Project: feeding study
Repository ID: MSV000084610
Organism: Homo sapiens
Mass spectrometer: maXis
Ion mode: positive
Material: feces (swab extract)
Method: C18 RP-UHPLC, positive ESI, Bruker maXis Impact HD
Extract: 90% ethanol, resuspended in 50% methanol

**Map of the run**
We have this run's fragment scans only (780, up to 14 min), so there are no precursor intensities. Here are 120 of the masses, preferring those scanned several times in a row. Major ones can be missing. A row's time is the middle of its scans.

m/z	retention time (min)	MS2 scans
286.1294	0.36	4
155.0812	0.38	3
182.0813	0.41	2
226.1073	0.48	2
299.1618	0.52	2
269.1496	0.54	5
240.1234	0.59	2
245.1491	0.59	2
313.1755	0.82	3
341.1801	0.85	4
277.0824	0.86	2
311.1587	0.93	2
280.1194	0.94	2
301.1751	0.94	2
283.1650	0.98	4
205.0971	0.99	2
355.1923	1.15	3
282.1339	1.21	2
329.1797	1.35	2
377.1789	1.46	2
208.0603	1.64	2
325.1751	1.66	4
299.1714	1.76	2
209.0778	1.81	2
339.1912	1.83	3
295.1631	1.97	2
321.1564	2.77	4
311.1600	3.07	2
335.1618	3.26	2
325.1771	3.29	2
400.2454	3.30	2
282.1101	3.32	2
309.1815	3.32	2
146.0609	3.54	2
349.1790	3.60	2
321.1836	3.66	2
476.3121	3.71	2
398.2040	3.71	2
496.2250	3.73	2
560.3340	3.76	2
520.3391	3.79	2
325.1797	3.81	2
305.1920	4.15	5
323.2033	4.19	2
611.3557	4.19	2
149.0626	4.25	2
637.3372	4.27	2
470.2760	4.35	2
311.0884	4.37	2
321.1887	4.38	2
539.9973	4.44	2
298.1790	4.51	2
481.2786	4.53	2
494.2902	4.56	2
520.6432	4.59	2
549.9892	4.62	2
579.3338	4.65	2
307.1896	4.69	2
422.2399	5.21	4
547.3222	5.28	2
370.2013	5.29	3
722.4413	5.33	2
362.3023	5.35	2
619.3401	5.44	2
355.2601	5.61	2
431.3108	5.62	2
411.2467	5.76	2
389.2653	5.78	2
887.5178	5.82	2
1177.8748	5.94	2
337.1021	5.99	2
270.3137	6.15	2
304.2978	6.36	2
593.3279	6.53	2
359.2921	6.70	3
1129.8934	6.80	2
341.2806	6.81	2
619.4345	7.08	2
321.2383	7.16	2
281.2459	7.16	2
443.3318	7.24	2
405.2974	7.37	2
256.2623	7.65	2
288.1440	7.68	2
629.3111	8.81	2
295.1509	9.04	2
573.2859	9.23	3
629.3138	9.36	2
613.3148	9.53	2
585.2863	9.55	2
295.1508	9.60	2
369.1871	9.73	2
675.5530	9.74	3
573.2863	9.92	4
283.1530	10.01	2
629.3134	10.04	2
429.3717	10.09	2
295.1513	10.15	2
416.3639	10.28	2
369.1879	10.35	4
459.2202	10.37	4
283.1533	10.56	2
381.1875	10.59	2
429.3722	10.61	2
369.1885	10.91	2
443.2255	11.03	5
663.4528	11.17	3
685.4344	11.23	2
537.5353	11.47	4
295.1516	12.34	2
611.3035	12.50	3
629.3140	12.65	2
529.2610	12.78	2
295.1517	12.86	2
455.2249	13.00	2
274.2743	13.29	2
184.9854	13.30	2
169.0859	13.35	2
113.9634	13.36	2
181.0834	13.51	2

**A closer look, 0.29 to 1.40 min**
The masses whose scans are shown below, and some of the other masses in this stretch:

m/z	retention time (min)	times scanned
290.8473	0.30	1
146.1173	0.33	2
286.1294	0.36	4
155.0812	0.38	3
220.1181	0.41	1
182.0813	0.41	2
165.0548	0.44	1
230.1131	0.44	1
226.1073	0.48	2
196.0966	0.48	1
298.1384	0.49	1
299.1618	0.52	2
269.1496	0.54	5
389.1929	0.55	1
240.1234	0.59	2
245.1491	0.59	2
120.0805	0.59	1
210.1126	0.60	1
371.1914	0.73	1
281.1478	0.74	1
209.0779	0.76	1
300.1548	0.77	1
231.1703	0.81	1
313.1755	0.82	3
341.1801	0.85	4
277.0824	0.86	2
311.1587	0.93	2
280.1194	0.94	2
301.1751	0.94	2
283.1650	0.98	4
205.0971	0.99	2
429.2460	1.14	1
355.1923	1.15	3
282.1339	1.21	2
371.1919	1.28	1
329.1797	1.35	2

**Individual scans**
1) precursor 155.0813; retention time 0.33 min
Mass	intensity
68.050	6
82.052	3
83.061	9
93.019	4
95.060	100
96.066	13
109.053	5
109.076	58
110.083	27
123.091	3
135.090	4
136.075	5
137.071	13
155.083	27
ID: Peaks explained: 109.076 C6H9N2+, 95.060 C5H7N2+, 83.061 C4H7N2+. Ion C7H11N2O2+, likely [M+H]+ of C7H10N2O2; structure open.
Structure candidates for C7H10N2O2 [M+H]+, most likely first:
  3-(3-methylimidazol-4-yl)propanoic acid, Cn1cncc1CCC(=O)O (0.15)
  other (0.85)

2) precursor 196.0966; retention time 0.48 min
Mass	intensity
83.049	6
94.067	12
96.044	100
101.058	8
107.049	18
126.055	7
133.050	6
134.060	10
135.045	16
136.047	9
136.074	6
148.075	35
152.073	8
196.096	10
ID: Peaks explained: 148.075 C9H10NO+, 96.044 C5H6NO+. Ion formula C10H14NO3+; adduct and structure open.

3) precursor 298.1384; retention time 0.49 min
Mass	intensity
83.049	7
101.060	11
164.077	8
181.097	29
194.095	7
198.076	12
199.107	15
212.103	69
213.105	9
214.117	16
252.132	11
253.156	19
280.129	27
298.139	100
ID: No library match. Candidate ion formulas, none certain: C13H20N3O5+ 0.83; C11H25NO6P+ 0.17. The first would be C13H19N3O5 as [M+H]+. Assuming C13H20N3O5+: fragments: 280.129 C13H18N3O4+, 181.097 C9H13N2O2+. Neutral losses: H2O to 280.129, CH2O2 to 252.132.

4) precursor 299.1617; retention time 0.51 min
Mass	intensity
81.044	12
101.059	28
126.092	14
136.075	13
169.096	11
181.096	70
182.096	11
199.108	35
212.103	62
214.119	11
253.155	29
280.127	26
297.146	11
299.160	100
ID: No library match. Candidate ion formulas, none certain: C14H23N2O5+ 0.12. Neutral losses: CH2O2 to 253.155.

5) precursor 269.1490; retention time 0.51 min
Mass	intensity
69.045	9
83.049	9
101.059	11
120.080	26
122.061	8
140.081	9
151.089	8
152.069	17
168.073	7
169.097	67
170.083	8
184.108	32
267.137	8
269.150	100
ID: Best ion formula, uncertain: C13H21N2O4+. A better scan would help confirm this.

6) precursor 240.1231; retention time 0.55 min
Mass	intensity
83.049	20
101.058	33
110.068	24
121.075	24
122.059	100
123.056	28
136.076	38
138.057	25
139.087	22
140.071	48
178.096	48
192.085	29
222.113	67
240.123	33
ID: Best ion formula, uncertain: C12H18NO4+. A better scan would help confirm this.

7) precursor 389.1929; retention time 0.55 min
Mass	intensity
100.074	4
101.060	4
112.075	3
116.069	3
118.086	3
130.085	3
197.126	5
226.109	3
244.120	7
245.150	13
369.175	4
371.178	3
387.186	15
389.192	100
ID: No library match. No confident formula. By mass alone: 118.086 C5H12NO2+, 116.069 C5H10NO2+.

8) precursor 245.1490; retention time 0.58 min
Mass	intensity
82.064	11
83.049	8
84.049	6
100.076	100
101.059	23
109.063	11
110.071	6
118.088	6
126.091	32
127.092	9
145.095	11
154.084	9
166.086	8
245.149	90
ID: Ion formula C11H21N2O4+; adduct and structure open. A better scan would help confirm this.

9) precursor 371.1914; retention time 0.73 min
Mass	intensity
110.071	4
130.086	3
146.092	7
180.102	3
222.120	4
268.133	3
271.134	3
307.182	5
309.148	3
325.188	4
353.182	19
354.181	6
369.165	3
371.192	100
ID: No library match. No confident formula. Neutral losses: H2O to 353.182, CH2O2 to 325.188.

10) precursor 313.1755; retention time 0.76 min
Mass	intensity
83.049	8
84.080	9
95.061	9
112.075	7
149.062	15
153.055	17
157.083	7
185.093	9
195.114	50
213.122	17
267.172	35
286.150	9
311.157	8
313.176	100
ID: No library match. No confident formula. Neutral losses: CH2O2 to 267.172. By mass alone: 95.061 C5H7N2+, 84.080 C5H10N+. Possible markers: 84.080 (lysine or pipecolate immonium).

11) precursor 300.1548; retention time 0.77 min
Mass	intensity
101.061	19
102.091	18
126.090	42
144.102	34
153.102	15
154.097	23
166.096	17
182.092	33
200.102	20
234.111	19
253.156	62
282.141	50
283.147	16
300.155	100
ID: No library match. No confident formula. Neutral losses: C6H10O4 to 154.097.

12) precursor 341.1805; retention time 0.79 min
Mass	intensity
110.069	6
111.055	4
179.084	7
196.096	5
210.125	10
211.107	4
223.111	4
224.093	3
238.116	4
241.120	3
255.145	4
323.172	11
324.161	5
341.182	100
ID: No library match. Candidate ion formulas, none certain: C20H25N2O3+ 0.24; C15H25N4O5+ 0.17. Neutral losses: H2O to 323.172.

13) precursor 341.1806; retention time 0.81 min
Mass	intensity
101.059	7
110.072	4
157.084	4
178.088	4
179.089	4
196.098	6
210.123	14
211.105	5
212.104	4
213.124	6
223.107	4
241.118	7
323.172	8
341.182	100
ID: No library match. Candidate ion formulas, none certain: C15H25N4O5+ 0.39. Neutral losses: H2O to 323.172.

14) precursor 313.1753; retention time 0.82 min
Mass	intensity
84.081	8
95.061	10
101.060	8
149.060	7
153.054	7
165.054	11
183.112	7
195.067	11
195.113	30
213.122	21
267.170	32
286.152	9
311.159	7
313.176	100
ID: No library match. Candidate ion formulas, none certain: C15H25N2O5+ 0.61. The first would be C15H24N2O5 as [M+H]+. Neutral losses: CH2O2 to 267.170. By mass alone: 95.061 C5H7N2+, 84.081 C5H10N+. Possible markers: 84.081 (lysine or pipecolate immonium).

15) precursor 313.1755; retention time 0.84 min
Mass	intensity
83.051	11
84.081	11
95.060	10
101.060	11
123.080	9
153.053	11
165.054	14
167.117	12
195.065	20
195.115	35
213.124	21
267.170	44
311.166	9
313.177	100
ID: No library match. No confident formula. Neutral losses: CH2O2 to 267.170, C6H10O4 to 167.117. By mass alone: 95.060 C5H7N2+, 84.081 C5H10N+. Possible markers: 84.081 (lysine or pipecolate immonium).

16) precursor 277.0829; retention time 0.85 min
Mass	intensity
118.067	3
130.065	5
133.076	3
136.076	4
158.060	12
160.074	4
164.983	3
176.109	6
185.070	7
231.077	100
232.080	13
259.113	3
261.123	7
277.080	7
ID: Assigned ions: 231.077 C12H11N2O3+, 185.070 C11H9N2O+, 158.060 C10H8NO+, 136.076 C8H10NO+, 130.065 C9H8N+. Ion C13H13N2O5+, likely [M+H]+ of C13H12N2O5; structure open.

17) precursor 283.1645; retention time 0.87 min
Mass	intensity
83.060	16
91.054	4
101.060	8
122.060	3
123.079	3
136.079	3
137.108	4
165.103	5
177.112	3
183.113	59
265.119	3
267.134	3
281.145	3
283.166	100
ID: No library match. Candidate ion formulas, none certain: C14H23N2O4+ 0.63. The first would be C14H22N2O4 as [M+H]+. By mass alone: 83.060 C4H7N2+.

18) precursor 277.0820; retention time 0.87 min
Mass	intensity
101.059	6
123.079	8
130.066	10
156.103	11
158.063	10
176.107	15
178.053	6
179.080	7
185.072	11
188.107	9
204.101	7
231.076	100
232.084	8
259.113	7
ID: Ion C13H13N2O5+, likely [M+H]+ of C13H12N2O5; structure open. A better scan would help confirm this.

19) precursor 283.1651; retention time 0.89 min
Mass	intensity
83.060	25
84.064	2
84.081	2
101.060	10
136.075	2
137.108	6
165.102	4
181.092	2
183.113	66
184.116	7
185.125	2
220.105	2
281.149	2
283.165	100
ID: Assigned product ions: 183.113 C9H15N2O2+, 83.060 C4H7N2+. Best ion formula, uncertain: C14H23N2O4+.
Structure candidates for C14H23N2O4 [M]+, most likely first:
  Cc1n(CCCCC(=O)O)cc[n+]1CCCCC(=O)O (in silico) (0.16)
  other (0.84)

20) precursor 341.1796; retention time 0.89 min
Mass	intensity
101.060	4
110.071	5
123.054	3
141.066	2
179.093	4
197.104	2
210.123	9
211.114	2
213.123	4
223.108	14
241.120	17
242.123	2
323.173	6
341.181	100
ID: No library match. No confident formula.

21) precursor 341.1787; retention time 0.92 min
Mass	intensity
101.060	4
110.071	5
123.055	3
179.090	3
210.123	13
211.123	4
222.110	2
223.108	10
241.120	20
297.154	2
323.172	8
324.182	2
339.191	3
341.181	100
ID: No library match. Candidate ion formulas, none certain: C15H25N4O5+ 0.31.

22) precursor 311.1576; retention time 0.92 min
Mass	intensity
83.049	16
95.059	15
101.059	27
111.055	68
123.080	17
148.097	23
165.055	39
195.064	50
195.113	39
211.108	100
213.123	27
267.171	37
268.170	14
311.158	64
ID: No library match. Candidate ion formulas, none certain: C15H23N2O5+ 0.30. By mass alone: 111.055 C5H7N2O+.

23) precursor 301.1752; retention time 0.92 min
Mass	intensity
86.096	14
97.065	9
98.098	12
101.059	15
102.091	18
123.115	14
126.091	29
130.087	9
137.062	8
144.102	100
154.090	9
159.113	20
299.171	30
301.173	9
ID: Best ion formula, uncertain: C14H25N2O5+. The call may need more than this one scan.

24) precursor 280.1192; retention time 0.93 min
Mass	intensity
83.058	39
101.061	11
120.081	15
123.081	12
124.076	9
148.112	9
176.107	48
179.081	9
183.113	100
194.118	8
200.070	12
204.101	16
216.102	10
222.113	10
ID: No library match. Candidate ion formulas, none certain: C14H19ClN3O+ 0.64. The first would be C14H18ClN3O as [M+H]+.

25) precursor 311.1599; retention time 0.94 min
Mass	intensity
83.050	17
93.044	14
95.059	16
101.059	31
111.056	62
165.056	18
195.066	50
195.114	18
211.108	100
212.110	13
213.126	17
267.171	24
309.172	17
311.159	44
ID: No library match. No confident formula. Neutral losses: CO2 to 267.171. By mass alone: 111.056 C5H7N2O+.

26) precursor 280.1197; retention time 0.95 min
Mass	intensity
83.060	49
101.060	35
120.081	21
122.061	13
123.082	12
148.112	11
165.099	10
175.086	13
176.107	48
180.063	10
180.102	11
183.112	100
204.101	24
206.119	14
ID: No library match. No confident formula. Neutral losses: C2H2O3 to 206.119. By mass alone: 101.060 C5H9O2+.

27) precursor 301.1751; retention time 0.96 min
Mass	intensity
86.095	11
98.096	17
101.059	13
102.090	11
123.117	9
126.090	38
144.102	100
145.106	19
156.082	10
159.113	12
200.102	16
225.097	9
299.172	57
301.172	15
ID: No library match. No confident formula. Neutral losses: C8H13NO5 to 98.096. By mass alone: 123.117 C9H15+, 98.096 C6H12N+, 86.095 C5H12N+.

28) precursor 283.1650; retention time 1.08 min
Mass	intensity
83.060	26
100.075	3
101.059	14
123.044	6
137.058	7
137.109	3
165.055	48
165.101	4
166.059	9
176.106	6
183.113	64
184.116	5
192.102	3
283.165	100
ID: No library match. Candidate ion formulas, none certain: C14H23N2O4+ 0.59. The first would be C14H22N2O4 as [M+H]+. By mass alone: 83.060 C4H7N2+.

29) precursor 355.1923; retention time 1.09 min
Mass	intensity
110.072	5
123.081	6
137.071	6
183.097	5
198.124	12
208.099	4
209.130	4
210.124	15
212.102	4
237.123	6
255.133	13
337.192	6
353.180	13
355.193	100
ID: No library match. No confident formula.

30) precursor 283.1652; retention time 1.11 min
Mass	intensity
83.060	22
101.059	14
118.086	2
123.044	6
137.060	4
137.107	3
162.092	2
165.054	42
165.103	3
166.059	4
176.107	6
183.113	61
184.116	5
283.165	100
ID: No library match. Candidate ion formulas, none certain: C14H23N2O4+ 0.23. By mass alone: 137.107 C8H13N2+.

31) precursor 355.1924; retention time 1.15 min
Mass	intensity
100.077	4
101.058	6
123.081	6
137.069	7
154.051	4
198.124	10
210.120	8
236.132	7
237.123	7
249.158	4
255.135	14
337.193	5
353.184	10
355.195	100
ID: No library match. No confident formula. By mass alone: 100.077 C5H10NO+.

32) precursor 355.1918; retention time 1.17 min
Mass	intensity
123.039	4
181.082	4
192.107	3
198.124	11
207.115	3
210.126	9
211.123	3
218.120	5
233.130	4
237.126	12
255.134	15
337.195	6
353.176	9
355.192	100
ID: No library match. No confident formula.

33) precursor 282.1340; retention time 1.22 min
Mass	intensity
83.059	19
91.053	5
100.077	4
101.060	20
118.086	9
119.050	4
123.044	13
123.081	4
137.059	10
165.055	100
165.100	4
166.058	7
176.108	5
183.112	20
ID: Fragment formulas: 165.055 C9H9O3+, 118.086 C5H12NO2+, 101.060 C5H9O2+, 91.053 C7H7+. Ion formula C14H20NO5+; adduct and structure open.

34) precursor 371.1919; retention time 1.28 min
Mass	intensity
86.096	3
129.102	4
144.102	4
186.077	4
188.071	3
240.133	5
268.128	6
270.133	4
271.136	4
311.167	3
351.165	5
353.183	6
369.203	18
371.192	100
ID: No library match. No confident formula. Neutral losses: H2O to 353.183. By mass alone: 86.096 C5H12N+.

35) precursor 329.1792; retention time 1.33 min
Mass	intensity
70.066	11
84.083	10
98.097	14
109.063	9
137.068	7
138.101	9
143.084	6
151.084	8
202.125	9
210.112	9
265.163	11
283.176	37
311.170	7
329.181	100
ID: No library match. Candidate ion formulas, none certain: C14H25N4O5+ 0.39. Neutral losses: H2O to 311.170, CH2O2 to 283.176, CH2O2 + H2O to 265.163. By mass alone: 98.097 C6H12N+, 70.066 C4H8N+. Possible markers: 70.066 (proline immonium).

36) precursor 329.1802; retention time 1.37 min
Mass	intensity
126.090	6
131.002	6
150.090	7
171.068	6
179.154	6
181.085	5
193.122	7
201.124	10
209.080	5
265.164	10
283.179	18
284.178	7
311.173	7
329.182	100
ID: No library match. Candidate ion formulas, none certain: C19H25N2O3+ 0.19. Neutral losses: CH2O2 + H2O to 265.164.

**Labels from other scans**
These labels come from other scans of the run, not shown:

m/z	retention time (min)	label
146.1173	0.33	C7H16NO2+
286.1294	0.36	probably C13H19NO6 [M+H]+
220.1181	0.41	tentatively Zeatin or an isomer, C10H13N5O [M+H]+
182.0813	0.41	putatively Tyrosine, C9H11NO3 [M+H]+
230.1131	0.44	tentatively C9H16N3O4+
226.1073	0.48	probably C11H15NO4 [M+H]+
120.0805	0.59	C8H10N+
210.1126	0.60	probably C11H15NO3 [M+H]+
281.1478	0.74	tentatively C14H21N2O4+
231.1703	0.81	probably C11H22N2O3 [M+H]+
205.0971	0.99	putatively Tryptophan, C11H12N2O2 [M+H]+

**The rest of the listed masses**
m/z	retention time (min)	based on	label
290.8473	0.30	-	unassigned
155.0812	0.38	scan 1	probably C7H10N2O2 [M+H]+
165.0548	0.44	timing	probably [M+H-NH3]+ of the molecule that gives 182.0813 (putatively Tyrosine)
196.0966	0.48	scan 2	C10H14NO3+
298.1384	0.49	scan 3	unassigned
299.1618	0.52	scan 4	unassigned
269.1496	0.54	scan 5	tentatively C13H21N2O4+
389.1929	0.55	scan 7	unassigned
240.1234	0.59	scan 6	tentatively C12H18NO4+
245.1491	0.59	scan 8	probably C11H21N2O4+
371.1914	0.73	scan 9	unassigned
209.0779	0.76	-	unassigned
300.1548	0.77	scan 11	unassigned
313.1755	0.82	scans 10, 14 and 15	unassigned
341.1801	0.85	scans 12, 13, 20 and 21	unassigned
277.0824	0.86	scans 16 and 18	probably C13H12N2O5 [M+H]+
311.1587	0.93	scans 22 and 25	unassigned
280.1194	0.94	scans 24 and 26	unassigned
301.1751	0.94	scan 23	tentatively C14H25N2O5+
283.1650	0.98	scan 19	tentatively C14H23N2O4+
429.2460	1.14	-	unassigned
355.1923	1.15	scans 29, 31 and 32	unassigned
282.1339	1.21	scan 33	C14H20NO5+
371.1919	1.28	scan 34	unassigned
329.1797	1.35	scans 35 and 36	unassigned

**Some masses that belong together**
- At 0.41 min, 2 masses probably come from one molecule, putatively Tyrosine (C9H11NO3): 182.0813 [M+H]+ and 165.0548 [M+H-NH3]+.